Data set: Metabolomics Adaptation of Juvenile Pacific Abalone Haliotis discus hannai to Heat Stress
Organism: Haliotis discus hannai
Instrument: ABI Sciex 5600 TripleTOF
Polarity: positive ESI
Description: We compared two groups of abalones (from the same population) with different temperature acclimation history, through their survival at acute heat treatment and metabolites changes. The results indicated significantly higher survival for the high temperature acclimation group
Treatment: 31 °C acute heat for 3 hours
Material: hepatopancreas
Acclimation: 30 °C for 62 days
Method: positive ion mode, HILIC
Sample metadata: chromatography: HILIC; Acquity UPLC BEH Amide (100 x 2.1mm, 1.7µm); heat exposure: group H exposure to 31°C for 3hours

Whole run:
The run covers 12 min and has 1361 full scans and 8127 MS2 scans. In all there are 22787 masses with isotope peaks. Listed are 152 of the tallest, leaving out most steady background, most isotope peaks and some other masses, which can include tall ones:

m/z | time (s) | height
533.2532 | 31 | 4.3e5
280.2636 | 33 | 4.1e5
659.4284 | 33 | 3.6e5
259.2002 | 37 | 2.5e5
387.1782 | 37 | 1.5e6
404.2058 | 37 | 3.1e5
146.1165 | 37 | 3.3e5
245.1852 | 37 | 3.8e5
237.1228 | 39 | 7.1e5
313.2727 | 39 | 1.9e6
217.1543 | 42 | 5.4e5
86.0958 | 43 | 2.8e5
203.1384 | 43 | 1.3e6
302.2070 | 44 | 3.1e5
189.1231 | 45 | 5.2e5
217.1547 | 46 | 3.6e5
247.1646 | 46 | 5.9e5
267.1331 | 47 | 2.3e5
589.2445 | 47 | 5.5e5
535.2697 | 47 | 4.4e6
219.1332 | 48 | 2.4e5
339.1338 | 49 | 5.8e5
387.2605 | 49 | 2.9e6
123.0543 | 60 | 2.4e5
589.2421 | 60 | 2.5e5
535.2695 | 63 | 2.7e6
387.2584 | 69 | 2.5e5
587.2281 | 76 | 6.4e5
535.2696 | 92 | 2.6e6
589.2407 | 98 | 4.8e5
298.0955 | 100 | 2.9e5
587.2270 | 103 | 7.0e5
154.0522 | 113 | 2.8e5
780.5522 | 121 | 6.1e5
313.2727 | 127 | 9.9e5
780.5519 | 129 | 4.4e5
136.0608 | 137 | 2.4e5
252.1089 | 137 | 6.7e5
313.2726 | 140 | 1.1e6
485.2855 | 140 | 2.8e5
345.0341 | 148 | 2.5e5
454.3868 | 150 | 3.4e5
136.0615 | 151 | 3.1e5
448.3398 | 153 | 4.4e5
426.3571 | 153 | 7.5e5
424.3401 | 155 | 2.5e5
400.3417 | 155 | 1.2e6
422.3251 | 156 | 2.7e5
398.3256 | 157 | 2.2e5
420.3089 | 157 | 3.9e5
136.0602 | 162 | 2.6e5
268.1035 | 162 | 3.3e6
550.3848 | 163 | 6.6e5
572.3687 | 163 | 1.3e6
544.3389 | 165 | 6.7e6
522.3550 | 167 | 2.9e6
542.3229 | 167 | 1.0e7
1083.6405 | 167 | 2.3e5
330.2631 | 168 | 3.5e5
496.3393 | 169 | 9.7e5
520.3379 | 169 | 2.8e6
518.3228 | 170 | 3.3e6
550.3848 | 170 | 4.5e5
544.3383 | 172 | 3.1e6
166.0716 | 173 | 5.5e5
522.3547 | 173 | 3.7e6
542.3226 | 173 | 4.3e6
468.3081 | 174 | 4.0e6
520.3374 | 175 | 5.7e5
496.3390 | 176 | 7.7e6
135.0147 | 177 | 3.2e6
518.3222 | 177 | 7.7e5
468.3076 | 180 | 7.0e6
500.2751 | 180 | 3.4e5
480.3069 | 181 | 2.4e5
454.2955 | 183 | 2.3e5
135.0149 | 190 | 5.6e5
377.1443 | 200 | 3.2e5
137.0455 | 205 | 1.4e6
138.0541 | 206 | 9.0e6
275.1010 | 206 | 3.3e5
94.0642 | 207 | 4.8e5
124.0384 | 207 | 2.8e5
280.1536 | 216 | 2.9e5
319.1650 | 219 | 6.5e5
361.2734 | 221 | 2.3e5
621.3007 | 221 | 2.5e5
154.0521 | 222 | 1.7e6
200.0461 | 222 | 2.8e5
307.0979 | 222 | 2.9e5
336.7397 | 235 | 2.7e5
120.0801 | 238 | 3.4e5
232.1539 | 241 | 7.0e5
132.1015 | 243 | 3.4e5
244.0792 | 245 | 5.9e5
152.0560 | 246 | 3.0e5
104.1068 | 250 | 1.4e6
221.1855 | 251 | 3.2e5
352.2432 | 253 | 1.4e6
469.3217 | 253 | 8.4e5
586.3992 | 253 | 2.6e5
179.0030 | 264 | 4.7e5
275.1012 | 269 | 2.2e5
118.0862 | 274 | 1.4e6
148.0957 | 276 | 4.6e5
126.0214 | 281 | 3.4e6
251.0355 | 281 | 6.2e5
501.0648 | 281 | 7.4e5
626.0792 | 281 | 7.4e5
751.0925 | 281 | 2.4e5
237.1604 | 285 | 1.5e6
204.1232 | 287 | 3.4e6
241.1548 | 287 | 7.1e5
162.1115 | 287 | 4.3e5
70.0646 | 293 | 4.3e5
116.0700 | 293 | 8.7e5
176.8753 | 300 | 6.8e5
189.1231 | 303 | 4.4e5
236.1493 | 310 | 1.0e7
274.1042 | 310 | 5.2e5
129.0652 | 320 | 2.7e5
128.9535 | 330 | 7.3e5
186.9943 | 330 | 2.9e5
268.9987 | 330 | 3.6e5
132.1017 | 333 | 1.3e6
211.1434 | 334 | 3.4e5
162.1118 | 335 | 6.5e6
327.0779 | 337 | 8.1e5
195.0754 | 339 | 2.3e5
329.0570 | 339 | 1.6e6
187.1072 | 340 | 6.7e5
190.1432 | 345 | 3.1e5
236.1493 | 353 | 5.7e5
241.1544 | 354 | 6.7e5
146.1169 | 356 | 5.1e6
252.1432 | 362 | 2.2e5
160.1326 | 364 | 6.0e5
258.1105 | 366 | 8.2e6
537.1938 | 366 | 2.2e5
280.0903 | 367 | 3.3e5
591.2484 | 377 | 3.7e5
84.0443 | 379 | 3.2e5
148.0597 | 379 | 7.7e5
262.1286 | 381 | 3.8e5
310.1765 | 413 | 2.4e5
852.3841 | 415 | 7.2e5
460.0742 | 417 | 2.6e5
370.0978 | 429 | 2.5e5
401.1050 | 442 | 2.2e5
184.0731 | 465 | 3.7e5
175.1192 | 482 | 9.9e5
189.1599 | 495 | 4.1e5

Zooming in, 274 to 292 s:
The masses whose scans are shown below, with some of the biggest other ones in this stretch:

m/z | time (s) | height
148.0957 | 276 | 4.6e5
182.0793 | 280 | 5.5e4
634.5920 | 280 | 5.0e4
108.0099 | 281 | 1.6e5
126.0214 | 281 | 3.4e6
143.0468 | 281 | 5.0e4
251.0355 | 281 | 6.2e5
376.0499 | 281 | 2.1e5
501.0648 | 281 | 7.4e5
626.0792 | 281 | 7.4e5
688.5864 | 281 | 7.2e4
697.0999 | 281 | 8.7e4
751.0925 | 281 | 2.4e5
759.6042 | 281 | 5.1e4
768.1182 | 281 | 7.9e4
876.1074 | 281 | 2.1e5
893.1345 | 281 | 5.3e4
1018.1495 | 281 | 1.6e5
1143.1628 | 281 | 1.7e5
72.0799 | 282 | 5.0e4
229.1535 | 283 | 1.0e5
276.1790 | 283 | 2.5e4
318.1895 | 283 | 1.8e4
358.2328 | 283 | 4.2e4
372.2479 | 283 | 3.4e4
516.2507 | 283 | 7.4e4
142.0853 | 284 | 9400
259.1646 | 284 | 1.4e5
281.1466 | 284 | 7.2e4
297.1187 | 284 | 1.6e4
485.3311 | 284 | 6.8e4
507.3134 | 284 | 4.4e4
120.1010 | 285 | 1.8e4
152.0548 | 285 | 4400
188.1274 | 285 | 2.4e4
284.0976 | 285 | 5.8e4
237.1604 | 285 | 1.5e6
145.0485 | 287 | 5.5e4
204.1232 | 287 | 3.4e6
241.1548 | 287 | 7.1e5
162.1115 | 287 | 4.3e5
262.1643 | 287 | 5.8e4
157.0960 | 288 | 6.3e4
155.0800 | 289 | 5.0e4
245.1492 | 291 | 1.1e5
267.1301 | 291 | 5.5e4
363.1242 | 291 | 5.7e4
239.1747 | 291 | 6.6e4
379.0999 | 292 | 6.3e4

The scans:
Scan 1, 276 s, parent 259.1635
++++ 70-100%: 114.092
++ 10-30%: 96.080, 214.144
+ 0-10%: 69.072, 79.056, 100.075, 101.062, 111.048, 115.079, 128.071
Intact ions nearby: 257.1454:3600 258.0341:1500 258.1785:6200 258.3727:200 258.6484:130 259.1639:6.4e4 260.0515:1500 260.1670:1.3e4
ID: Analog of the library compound (CCCC(=O)NCCCCCC(=O)O); mass difference +57.0215, +C2H3NO. Formula C12H22N2O4, [M+H]+. The scaffold is a hypothesis.
Peaks:
128.071 = C6H10NO2+
114.092 = C6H12NO+
100.075 = C5H10NO+
96.080 = C6H10N+
79.056 = C6H7+
69.072 = C5H9+

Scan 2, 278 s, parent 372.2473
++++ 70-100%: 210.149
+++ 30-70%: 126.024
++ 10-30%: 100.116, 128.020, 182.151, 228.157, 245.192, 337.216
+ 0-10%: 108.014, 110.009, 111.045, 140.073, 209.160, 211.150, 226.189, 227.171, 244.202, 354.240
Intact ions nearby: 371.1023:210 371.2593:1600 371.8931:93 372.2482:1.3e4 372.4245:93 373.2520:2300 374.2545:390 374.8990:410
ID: C18H34N3O5+; most likely C18H33N3O5 as [M+H]+. No structure assigned. This scan alone may not settle the call.
Peaks:
337.216 = C18H29N2O4+ (H2O + NH3 lost)
245.192 = C17H25O+
210.149 = C12H20NO2+
140.073 = C7H10NO2+
111.045 = C6H7O2+
110.009 = CH4NO5+

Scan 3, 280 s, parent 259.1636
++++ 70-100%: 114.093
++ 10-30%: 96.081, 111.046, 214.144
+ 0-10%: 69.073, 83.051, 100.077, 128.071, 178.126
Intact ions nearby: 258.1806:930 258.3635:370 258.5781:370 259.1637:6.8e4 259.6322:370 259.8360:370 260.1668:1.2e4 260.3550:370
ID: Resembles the [M+H]+ spectrum of a known compound (CCCC(=O)NCCCCCC(=O)O, m/z 202.1438); the precursor differs by +C2H3NO. Ion C12H23N2O4+, neutral C12H22N2O4. Treat the relationship as a lead only.
Peaks:
128.071 = C6H10NO2+
114.093 = C6H12NO+
100.077 = C5H10NO+
96.081 = C6H10N+

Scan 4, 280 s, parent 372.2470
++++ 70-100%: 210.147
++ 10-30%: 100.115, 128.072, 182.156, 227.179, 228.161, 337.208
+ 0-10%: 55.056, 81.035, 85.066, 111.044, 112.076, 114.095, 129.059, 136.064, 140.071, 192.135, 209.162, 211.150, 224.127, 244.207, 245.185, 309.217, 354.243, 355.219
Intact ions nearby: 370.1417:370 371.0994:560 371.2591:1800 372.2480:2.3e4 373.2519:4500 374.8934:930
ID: C18H34N3O5+; most likely C18H33N3O5 as [M+H]+. No structure assigned. Class: Fatty Acyls.
Peaks:
228.161 = C12H22NO3+
210.147 = C7H20N3O4+
182.156 = C11H20NO+
140.071 = C7H10NO2+
128.072 = C6H10NO2+
111.044 = C6H7O2+

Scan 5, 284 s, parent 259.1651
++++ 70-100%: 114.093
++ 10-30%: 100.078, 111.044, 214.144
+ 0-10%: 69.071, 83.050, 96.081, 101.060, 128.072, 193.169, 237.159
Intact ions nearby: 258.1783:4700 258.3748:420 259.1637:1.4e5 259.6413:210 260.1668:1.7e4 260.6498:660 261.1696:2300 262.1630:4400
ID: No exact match. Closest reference: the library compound, CCCC(=O)NCCCCCC(=O)O ([M+H]+ 202.1438), shifted by +57.0215 (+C2H3NO). So [M+H]+ of C12H22N2O4. Treat the relationship as a lead only.
Peaks:
128.072 = C6H10NO2+
114.093 = C6H12NO+
96.081 = C6H10N+
69.071 = C5H9+

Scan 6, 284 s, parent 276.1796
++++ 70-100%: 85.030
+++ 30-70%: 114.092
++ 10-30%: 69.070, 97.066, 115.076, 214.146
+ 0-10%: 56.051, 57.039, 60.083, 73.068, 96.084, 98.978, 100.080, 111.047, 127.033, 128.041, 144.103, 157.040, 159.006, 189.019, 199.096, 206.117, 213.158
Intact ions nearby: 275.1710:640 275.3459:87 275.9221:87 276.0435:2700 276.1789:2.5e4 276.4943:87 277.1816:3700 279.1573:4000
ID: Fragments are those of a acylcarnitine. Mass fits CAR 6:0;O, C13H25NO5, as [M+H]+. Only the carbons, unsaturation and extra oxygens of the chain are known.
Peaks:
214.146 = C11H20NO3+ (C2H6O2 lost)
144.103 = C7H14NO2+
115.076 = C6H11O2+
114.092 = C6H12NO+
97.066 = C6H9O+
85.030 = C4H5O2+
69.070 = C5H9+

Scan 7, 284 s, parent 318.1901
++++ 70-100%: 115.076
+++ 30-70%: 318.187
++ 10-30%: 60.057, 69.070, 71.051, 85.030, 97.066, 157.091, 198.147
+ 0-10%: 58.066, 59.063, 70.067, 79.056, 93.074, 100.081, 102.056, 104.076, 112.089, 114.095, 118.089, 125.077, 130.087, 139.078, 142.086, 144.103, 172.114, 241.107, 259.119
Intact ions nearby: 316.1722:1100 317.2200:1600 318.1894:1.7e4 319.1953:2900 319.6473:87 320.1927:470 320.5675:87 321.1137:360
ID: Best ion formula, uncertain: C15H28NO6+. This spectrum alone may not be enough to confirm it.
Peaks:
259.119 = C12H19O6+ (C3H9N lost)
241.107 = C12H17O5+
172.114 = C12H14N+
144.103 = C7H14NO2+
142.086 = C7H12NO2+
130.087 = C6H12NO2+
115.076 = C6H11O2+
102.056 = C4H8NO2+
97.066 = C6H9O+
85.030 = C4H5O2+
79.056 = C6H7+
71.051 = C4H7O+
70.067 = C4H8N+
69.070 = C5H9+
58.066 = C3H8N+

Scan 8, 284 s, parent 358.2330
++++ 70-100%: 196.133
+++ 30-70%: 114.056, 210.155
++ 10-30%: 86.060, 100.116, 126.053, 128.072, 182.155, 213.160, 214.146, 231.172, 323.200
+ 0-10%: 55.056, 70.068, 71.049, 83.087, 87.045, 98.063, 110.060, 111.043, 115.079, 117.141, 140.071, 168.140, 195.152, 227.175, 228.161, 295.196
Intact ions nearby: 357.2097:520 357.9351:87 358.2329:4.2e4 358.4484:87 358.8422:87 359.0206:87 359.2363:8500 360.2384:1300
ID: C17H32N3O5+; most likely C17H31N3O5 as [M+H]+. No structure assigned.
Peaks:
323.200 = C17H27N2O4+ (H2O + NH3 lost)
231.172 = C11H23N2O3+
214.146 = C11H20NO3+
213.160 = C11H21N2O2+
196.133 = C11H18NO2+
182.155 = C11H20NO+
168.140 = C10H18NO+
128.072 = C6H10NO2+
114.056 = C5H8NO2+
86.060 = C4H8NO+
83.087 = C6H11+

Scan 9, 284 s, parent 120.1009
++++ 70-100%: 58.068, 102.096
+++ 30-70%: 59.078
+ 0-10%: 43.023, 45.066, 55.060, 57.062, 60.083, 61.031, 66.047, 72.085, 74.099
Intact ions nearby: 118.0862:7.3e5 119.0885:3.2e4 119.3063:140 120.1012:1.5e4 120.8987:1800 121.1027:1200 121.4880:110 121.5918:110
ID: Best ion formula, uncertain: C5H14NO2+. This spectrum alone may not be enough to confirm it. Some main peaks are unassigned, so the spectrum may be mixed.

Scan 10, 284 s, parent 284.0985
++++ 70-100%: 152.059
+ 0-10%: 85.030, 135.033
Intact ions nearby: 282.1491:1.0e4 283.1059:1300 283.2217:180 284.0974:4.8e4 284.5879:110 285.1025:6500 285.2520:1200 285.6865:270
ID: Composition C10H14N5O5+; not identified further.
Peaks:
152.059 = C5H6N5O+

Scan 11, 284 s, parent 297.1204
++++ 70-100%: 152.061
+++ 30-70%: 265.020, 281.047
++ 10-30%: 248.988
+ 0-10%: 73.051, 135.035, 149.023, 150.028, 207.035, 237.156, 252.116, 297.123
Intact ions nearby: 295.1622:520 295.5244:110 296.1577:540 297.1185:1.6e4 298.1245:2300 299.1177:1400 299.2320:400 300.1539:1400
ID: C12H22KN2O4+; most likely C12H22N2O4 as [M+K]+. No structure assigned. This ion alone may not settle the call.

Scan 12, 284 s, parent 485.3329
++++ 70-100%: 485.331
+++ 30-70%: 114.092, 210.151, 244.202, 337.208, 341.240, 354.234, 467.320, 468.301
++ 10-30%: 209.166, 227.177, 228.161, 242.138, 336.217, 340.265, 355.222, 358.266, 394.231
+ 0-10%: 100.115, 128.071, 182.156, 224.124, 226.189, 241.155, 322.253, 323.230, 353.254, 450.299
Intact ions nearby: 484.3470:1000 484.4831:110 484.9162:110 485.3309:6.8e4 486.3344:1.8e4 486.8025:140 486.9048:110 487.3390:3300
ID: Formula candidates: C24H45N4O6+, score 0.18.

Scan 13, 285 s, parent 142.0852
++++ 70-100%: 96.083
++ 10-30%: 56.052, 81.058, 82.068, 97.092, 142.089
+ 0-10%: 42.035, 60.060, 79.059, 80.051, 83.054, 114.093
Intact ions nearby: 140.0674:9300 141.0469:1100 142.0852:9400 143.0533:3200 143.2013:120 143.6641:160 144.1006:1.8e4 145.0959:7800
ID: Composition C7H12NO2+; not identified further. Class: Carboxylic acids and derivatives. Possibly formed in the source.
Peaks:
142.089 = C7H12NO2+ precursor
114.093 = C6H12NO+ (CO lost)
96.083 = C6H10N+ (CH2O2 lost)
80.051 = C5H6N+ (C2H6O2 lost)

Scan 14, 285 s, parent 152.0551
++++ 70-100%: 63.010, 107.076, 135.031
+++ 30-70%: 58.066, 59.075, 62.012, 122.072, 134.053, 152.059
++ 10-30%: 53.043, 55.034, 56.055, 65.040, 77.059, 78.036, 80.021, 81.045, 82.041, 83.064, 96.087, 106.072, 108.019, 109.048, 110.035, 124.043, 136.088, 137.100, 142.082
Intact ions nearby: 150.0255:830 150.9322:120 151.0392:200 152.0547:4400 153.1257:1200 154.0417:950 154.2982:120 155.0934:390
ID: Precursor loses NH3 to 135.031. By mass alone: 65.040 C5H5+.

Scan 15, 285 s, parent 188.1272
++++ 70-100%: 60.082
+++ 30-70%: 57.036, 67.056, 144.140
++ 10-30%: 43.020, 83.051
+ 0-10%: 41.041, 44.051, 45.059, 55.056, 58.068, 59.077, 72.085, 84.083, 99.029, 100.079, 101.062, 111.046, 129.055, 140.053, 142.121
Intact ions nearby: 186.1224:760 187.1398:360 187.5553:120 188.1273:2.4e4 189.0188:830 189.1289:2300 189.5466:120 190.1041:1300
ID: Composition C9H18NO3+; not identified further.
Peaks:
144.140 = C8H18NO+ (CO2 lost)
111.046 = C6H7O2+
83.051 = C5H7O+
60.082 = C3H10N+
55.056 = C4H7+
44.051 = C2H6N+

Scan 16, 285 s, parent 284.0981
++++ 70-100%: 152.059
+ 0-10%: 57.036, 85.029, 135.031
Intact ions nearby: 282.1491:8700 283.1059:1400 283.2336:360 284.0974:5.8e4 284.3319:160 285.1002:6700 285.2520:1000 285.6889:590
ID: Composition C10H14N5O5+; not identified further.
Peaks:
152.059 = C5H6N5O+

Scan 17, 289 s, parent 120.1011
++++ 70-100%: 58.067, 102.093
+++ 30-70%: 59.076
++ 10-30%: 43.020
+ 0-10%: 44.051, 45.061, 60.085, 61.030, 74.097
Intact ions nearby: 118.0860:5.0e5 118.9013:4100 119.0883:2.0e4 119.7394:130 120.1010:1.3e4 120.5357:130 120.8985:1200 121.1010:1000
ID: Composition C5H14NO2+; not identified further.
Peaks:
102.093 = C5H12NO+ (H2O lost)
61.030 = C2H5O2+ (C3H9N lost)
58.067 = C3H8N+ (C2H6O2 lost)
Structure candidates for C5H13NO2 [M+H]+, most likely first:
1-hydroxy-2-(trimethylazaniumyl)ethanolate, C[N+](C)(C)CC([O-])O 0.47
other 0.53

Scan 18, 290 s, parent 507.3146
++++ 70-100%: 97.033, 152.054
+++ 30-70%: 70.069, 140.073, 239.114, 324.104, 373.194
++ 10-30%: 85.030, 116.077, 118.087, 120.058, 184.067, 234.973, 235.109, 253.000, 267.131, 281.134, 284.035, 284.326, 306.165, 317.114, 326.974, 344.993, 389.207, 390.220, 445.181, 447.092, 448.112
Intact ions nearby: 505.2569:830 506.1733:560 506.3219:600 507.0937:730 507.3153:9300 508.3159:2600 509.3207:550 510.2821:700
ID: By mass alone: 118.087 C5H12NO2+, 85.030 C4H5O2+.

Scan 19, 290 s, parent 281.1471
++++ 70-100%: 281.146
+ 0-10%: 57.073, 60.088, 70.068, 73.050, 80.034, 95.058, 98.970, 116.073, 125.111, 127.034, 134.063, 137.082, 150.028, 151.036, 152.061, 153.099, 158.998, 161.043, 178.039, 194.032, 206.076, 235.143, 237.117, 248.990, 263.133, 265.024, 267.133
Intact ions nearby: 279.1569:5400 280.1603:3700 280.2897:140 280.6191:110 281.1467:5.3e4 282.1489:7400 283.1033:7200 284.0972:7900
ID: Comes out with scan 11, and the two masses fit one molecule, C12H22N2O4, as [M+K]+ there and [M+Na]+ here. Without that clue: Precursor loses CH2O2 to 235.143. By mass alone: 116.073 C5H10NO2+.

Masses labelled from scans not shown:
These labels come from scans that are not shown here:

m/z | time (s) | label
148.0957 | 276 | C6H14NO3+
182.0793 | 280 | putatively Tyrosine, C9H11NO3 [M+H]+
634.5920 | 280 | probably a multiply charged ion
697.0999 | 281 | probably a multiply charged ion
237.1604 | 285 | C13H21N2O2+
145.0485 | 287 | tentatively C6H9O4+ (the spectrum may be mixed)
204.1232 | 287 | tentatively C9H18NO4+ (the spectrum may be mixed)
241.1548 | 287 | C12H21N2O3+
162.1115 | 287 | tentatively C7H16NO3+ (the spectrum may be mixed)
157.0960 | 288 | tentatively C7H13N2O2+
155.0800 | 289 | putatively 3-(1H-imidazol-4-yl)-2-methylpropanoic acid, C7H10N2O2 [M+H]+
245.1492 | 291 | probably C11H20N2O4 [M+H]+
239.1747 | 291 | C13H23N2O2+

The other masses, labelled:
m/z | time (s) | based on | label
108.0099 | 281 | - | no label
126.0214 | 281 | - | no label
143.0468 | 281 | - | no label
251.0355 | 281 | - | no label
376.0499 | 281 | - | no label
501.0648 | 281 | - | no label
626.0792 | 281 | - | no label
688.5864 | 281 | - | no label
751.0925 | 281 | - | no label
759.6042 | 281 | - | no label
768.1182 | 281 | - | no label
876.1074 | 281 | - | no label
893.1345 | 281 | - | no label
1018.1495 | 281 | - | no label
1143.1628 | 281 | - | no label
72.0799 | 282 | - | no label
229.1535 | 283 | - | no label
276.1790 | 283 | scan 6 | CAR 6:0;O, C13H25NO5 [M+H]+
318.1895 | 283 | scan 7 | tentatively C15H28NO6+
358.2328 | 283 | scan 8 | probably C17H31N3O5 [M+H]+
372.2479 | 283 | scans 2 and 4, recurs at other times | probably C18H33N3O5 [M+H]+ (perhaps background, or a peak's tail)
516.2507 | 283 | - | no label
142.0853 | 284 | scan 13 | C7H12NO2+
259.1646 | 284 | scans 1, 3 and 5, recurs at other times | probably C12H22N2O4 [M+H]+ (perhaps background, or a peak's tail)
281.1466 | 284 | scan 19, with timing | probably [M+Na]+ of the molecule that gives 297.1187 (C12H22N2O4)
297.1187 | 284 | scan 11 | probably C12H22N2O4 [M+K]+
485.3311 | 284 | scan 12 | no label
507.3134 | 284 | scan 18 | no label
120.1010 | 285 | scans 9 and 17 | tentatively C5H14NO2+ (the spectrum may be mixed)
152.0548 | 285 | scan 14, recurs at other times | no label (perhaps background, or a peak's tail)
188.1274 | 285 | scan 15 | C9H18NO3+
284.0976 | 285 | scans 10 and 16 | C10H14N5O5+
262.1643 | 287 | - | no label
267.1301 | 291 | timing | probably [M+Na]+ of the molecule that gives 245.1492 (C11H20N2O4)
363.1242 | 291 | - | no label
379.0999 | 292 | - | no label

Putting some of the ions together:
- At 284 s, 2 masses probably come from one molecule, C12H22N2O4: 297.1187 [M+K]+ and 281.1466 [M+Na]+.
- At 291 s, 2 masses probably come from one molecule, C11H20N2O4: 245.1492 [M+H]+ and 267.1301 [M+Na]+.